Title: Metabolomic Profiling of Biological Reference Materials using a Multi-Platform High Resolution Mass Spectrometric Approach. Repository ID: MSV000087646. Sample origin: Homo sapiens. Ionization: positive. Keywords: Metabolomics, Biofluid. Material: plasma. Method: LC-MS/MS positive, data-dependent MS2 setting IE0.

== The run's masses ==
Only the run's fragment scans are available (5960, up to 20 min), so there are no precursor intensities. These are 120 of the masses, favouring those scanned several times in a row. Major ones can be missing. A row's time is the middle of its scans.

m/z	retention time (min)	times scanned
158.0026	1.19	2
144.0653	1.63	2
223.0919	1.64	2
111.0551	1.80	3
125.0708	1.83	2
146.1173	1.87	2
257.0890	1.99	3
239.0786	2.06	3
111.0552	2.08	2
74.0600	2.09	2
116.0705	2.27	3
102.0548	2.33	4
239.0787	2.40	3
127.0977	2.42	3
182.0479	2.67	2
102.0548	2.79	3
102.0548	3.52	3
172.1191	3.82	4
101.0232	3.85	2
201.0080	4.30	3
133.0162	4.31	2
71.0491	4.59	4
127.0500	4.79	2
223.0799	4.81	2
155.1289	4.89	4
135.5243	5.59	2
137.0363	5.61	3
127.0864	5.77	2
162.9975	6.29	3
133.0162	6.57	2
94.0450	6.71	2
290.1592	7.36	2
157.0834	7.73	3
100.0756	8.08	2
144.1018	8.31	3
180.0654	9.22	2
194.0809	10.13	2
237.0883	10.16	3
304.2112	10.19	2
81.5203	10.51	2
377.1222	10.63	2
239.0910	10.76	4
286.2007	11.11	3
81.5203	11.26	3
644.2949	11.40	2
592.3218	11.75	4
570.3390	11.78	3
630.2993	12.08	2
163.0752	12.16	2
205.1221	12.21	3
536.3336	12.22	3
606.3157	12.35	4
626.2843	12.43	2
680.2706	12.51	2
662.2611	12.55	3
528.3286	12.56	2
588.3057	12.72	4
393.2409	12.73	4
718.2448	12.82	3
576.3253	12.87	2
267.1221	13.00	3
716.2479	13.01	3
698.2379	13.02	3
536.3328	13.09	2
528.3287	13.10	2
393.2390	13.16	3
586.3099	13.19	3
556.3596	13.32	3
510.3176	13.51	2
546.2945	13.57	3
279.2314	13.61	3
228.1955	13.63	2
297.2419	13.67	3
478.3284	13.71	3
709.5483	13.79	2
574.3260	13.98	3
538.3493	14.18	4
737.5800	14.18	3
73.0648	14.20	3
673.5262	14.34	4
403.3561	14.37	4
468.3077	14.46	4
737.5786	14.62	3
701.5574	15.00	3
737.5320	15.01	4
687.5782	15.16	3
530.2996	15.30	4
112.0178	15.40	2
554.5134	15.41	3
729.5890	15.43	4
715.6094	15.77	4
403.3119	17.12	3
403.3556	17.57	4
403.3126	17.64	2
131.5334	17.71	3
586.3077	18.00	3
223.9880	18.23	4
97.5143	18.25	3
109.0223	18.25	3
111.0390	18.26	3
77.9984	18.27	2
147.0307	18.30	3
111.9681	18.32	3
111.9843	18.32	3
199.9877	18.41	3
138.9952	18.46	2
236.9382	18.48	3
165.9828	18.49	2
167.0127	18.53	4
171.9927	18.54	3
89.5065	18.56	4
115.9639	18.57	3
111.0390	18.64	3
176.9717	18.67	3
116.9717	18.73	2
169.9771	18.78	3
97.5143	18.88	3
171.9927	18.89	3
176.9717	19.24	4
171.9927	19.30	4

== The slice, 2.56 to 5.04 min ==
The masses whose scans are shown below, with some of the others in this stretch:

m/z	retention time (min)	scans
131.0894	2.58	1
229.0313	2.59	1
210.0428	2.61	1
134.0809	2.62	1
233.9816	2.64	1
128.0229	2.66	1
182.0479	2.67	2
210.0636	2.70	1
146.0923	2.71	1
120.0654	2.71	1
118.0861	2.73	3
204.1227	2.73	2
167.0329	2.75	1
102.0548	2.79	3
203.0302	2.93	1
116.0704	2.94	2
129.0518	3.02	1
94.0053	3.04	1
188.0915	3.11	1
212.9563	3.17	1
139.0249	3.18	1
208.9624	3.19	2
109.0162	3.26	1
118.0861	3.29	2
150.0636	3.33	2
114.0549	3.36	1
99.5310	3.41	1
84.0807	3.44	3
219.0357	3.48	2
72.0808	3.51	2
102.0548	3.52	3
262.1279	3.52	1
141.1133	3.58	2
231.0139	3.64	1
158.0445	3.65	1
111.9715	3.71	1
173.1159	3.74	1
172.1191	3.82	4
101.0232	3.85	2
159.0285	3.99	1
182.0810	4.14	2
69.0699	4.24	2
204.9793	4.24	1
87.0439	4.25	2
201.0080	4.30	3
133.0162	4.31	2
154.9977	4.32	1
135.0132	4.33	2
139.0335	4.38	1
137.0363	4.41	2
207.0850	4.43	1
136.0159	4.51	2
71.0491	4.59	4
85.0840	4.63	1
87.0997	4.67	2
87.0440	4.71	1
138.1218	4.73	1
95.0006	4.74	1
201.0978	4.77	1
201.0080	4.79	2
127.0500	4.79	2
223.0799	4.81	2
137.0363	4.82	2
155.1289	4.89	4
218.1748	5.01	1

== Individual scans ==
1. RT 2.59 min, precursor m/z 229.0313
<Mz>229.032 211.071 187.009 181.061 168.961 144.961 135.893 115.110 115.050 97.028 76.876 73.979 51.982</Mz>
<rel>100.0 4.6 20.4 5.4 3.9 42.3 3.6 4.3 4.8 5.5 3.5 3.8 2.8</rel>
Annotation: By mass alone: 97.028 C5H5O2+.

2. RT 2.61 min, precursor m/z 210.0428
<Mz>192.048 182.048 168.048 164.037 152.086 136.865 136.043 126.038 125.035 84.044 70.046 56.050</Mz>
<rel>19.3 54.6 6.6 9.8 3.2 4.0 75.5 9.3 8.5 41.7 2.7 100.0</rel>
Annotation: Likely formula C6H11NO5S ([M+H]+, ion C6H12NO5S+). Likely class: Carboxylic acids and derivatives.
Structure candidates for C6H11NO5S [M+H]+, most likely first: 2-formamido-4-methylsulfonylbutanoic acid, CS(=O)(=O)CCC(NC=O)C(=O)O (in silico): 22% | none of these: 78%

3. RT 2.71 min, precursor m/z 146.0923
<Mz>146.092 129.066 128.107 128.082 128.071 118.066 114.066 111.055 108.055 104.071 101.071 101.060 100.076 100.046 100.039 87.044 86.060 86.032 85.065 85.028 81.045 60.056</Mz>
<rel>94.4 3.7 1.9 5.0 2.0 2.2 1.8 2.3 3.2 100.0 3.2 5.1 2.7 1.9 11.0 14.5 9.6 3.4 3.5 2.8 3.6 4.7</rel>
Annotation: Likely formula C5H11N3O2 ([M+H]+, ion C5H12N3O2+).
Structure candidates for C5H11N3O2 [M+H]+, most likely first: 4-guanidinobutanoic acid, NC(N)=NCCCC(=O)O: 22% | none of these: 78%

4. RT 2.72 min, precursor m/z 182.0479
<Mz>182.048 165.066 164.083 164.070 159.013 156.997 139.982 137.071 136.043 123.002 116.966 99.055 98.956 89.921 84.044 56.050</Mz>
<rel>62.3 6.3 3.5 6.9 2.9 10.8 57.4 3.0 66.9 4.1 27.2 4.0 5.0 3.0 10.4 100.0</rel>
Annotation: Composition C5H12NO4S+; not identified further. Possibly formed in the source.

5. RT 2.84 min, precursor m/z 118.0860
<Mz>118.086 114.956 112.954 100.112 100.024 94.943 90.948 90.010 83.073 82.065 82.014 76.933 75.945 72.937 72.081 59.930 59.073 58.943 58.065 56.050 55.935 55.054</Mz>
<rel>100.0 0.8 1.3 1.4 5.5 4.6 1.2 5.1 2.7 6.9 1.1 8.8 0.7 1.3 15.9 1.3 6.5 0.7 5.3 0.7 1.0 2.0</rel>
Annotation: Assigned ions: 82.065 C5H8N+, 72.081 C4H10N+, 58.065 C3H8N+, 55.054 C4H7+. Composition C5H12NO2+; not identified further. Likely class: Carboxylic acids and derivatives.

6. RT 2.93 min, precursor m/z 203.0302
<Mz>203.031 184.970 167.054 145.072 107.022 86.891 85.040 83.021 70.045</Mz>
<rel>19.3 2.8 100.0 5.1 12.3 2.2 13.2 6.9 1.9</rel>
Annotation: Precursor loses HCl to 167.054. By mass alone: 85.040 C3H5N2O+.

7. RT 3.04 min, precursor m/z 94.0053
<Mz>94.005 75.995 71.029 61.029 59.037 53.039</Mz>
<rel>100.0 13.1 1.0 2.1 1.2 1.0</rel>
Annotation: Likely formula C2H4ClNO ([M+H]+, ion C2H5ClNO+).
Structure candidates for C2H4ClNO [M+H]+, most likely first: Chloroacetamide, NC(=O)CCl: 41% | N-chloroacetamide, CC(=O)NCl: 20% | 2-amino-2-chloroacetaldehyde, NC(Cl)C=O: 4% | none of these: 35%

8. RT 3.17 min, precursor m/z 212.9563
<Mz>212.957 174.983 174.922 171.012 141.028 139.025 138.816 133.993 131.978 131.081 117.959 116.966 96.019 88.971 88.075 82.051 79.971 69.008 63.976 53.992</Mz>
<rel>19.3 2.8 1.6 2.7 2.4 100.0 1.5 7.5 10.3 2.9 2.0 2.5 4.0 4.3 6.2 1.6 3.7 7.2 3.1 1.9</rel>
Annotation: Unassigned.

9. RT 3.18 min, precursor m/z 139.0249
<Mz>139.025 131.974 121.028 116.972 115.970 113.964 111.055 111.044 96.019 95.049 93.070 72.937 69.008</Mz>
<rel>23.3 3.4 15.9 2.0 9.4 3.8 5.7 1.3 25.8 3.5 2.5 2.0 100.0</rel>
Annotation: Precursor loses HNCO to 96.019. Tentative composition C4H3N4O2+. Possibly formed in the source.

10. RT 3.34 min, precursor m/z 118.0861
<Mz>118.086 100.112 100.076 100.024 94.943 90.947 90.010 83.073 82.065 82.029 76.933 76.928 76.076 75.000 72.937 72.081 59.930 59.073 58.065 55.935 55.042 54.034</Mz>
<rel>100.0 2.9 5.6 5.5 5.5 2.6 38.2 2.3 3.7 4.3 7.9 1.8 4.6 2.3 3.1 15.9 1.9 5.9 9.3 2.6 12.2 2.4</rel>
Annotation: Precursor loses H2O to 100.076, C2H2O to 76.076, CH2O2 to 72.081, C2H4O2 to 58.065. Composition C5H12NO2+; not identified further.

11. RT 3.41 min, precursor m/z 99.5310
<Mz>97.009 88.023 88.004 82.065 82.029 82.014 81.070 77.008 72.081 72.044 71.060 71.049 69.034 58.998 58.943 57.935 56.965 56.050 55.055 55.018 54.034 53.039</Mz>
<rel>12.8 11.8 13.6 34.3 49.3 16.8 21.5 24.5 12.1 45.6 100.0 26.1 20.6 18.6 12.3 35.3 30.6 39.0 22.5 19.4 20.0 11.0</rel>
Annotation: Not annotated.

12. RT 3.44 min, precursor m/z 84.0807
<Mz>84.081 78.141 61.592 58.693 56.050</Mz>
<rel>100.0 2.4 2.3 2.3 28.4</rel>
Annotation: Precursor loses C2H4 to 56.050. Likely formula C5H9N ([M+H]+, ion C5H10N+). A better scan would help confirm this.
Structure candidates for C5H9N [M+H]+, most likely first: Pentanenitrile, CCCCC#N: 33% | 2-ethyl-3-methyl-2H-azirine, CCC1N=C1C: 8% | 2-Methylbutyronitrile, CCC(C)C#N: 4% | none of these: 55%

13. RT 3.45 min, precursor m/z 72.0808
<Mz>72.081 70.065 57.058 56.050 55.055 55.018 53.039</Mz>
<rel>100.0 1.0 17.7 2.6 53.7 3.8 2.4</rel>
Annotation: Precursor loses NH3 to 55.055. Composition C4H10N+; not identified further.

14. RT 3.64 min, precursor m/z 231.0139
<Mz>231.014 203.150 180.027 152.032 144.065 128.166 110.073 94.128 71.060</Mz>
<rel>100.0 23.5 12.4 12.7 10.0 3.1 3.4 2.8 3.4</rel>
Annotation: No annotation.

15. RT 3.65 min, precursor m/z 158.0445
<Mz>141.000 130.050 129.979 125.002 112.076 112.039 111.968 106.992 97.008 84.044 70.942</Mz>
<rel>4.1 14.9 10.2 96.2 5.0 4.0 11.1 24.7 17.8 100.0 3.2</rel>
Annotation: Precursor loses CO to 130.050, C2H2O3 to 84.044. Composition C6H8NO4+; not identified further.

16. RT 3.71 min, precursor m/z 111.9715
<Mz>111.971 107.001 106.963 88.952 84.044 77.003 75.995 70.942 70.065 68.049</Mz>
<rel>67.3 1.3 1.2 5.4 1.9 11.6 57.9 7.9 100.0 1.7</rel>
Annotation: Precursor loses HCl to 75.995.

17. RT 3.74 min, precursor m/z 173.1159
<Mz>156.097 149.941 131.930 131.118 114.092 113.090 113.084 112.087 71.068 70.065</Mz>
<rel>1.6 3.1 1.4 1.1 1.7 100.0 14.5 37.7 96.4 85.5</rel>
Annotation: By mass alone: 112.087 C5H10N3+.

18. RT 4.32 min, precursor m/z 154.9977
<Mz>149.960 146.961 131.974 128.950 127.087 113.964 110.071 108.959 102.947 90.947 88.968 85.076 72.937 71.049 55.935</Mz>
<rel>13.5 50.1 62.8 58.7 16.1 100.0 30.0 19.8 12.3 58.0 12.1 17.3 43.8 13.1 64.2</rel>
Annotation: Likely inorganic or metal-containing ion.

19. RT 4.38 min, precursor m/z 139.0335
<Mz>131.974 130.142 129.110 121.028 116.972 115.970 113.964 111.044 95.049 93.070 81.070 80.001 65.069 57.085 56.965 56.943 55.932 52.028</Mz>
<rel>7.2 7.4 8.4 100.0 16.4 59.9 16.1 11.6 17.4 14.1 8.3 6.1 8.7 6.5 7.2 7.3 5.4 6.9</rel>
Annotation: Not annotated.

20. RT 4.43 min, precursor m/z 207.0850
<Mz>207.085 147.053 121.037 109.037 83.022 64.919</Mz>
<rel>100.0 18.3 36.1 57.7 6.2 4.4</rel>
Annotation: Fragments: 147.053 C6H8N2NaO+, 121.037 C4H6N2NaO+, 109.037 C3H6N2NaO+. Likely formula C7H12N4O2 ([M+Na]+, ion C7H12N4NaO2+).

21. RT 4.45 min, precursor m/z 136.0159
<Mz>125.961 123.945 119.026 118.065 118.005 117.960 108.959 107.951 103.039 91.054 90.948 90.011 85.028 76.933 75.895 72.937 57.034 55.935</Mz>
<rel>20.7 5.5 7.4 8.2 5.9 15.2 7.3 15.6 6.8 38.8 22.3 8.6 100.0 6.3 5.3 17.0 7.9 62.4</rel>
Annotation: By mass alone: 85.028 C4H5O2+, 57.034 C3H5O+.

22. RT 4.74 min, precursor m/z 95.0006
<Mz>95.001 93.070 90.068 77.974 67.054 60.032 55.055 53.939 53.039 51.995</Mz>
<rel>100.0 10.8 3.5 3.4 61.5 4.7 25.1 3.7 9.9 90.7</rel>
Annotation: Precursor loses HNCO to 51.995. Tentatively chlorourea, NC(=O)NCl (CH3ClN2O, [M+H]+).

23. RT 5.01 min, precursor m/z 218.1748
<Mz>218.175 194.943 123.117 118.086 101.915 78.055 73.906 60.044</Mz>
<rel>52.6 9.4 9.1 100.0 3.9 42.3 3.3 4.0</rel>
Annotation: Peaks explained: 123.117 C9H15+, 118.086 C5H12NO2+, 78.055 C2H8NO2+. Likely formula C11H23NO3 ([M+H]+, ion C11H24NO3+).
Structure candidates for C11H23NO3 [M+H]+, most likely first: CC1(C)CC(O)CC(C)(C)N1CC(O)O (in silico): 15% | 1-(2-hydroxyethoxy)-2,2,6,6-tetramethylpiperidin-4-ol, CC1(C)CC(O)CC(C)(C)N1OCCO: 5% | none of these: 80%

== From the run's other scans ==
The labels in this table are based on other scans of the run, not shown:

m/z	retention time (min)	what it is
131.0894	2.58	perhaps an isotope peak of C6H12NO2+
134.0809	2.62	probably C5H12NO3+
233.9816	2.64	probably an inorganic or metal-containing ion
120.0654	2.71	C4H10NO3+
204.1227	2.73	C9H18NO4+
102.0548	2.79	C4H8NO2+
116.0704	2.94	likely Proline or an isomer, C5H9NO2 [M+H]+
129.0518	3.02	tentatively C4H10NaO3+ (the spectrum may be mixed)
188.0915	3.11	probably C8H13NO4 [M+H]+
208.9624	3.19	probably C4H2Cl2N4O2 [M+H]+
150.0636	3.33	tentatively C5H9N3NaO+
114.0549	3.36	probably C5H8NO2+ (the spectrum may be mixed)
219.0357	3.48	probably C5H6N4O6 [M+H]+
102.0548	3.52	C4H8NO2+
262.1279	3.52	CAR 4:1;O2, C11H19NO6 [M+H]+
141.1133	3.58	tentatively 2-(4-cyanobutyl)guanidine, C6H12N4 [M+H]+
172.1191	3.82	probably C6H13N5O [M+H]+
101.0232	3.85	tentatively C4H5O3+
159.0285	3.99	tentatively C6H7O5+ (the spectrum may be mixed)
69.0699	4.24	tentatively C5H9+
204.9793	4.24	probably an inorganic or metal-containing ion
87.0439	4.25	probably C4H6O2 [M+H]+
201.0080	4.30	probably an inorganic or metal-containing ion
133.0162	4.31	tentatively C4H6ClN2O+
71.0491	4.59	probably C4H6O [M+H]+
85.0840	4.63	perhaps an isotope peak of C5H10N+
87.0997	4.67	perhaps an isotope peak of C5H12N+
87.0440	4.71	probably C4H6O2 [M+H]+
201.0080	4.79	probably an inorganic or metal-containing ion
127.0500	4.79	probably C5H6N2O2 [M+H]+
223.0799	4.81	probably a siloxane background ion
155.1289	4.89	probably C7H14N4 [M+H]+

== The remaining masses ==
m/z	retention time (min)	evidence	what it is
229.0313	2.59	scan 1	not assigned
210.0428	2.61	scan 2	probably C6H11NO5S [M+H]+
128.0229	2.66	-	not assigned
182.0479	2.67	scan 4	probably C5H12NO4S+
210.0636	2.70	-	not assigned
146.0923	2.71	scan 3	probably C5H11N3O2 [M+H]+
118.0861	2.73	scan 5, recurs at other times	C5H12NO2+ (perhaps background, or a peak's tail)
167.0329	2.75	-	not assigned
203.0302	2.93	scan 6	not assigned
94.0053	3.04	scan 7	probably C2H4ClNO [M+H]+
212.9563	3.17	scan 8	not assigned
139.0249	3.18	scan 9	tentatively C4H3N4O2+
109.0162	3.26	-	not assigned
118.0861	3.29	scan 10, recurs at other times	probably C5H12NO2+ (perhaps background, or a peak's tail)
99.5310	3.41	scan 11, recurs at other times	not assigned (perhaps background, or a peak's tail)
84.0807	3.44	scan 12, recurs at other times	probably C5H9N [M+H]+ (perhaps background, or a peak's tail)
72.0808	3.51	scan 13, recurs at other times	C4H10N+ (perhaps background, or a peak's tail)
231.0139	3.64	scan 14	not assigned
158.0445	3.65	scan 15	probably C6H8NO4+
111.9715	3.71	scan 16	not assigned
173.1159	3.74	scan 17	not assigned
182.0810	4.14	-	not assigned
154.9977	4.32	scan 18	probably an inorganic or metal-containing ion
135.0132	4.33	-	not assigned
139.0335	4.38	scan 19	not assigned
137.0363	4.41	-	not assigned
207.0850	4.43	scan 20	probably C7H12N4O2 [M+Na]+
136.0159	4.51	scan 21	not assigned
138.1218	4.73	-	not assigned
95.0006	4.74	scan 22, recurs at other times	tentatively chlorourea, CH3ClN2O [M+H]+ (perhaps background, or a peak's tail)
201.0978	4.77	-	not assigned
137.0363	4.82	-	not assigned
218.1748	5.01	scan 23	probably C11H23NO3 [M+H]+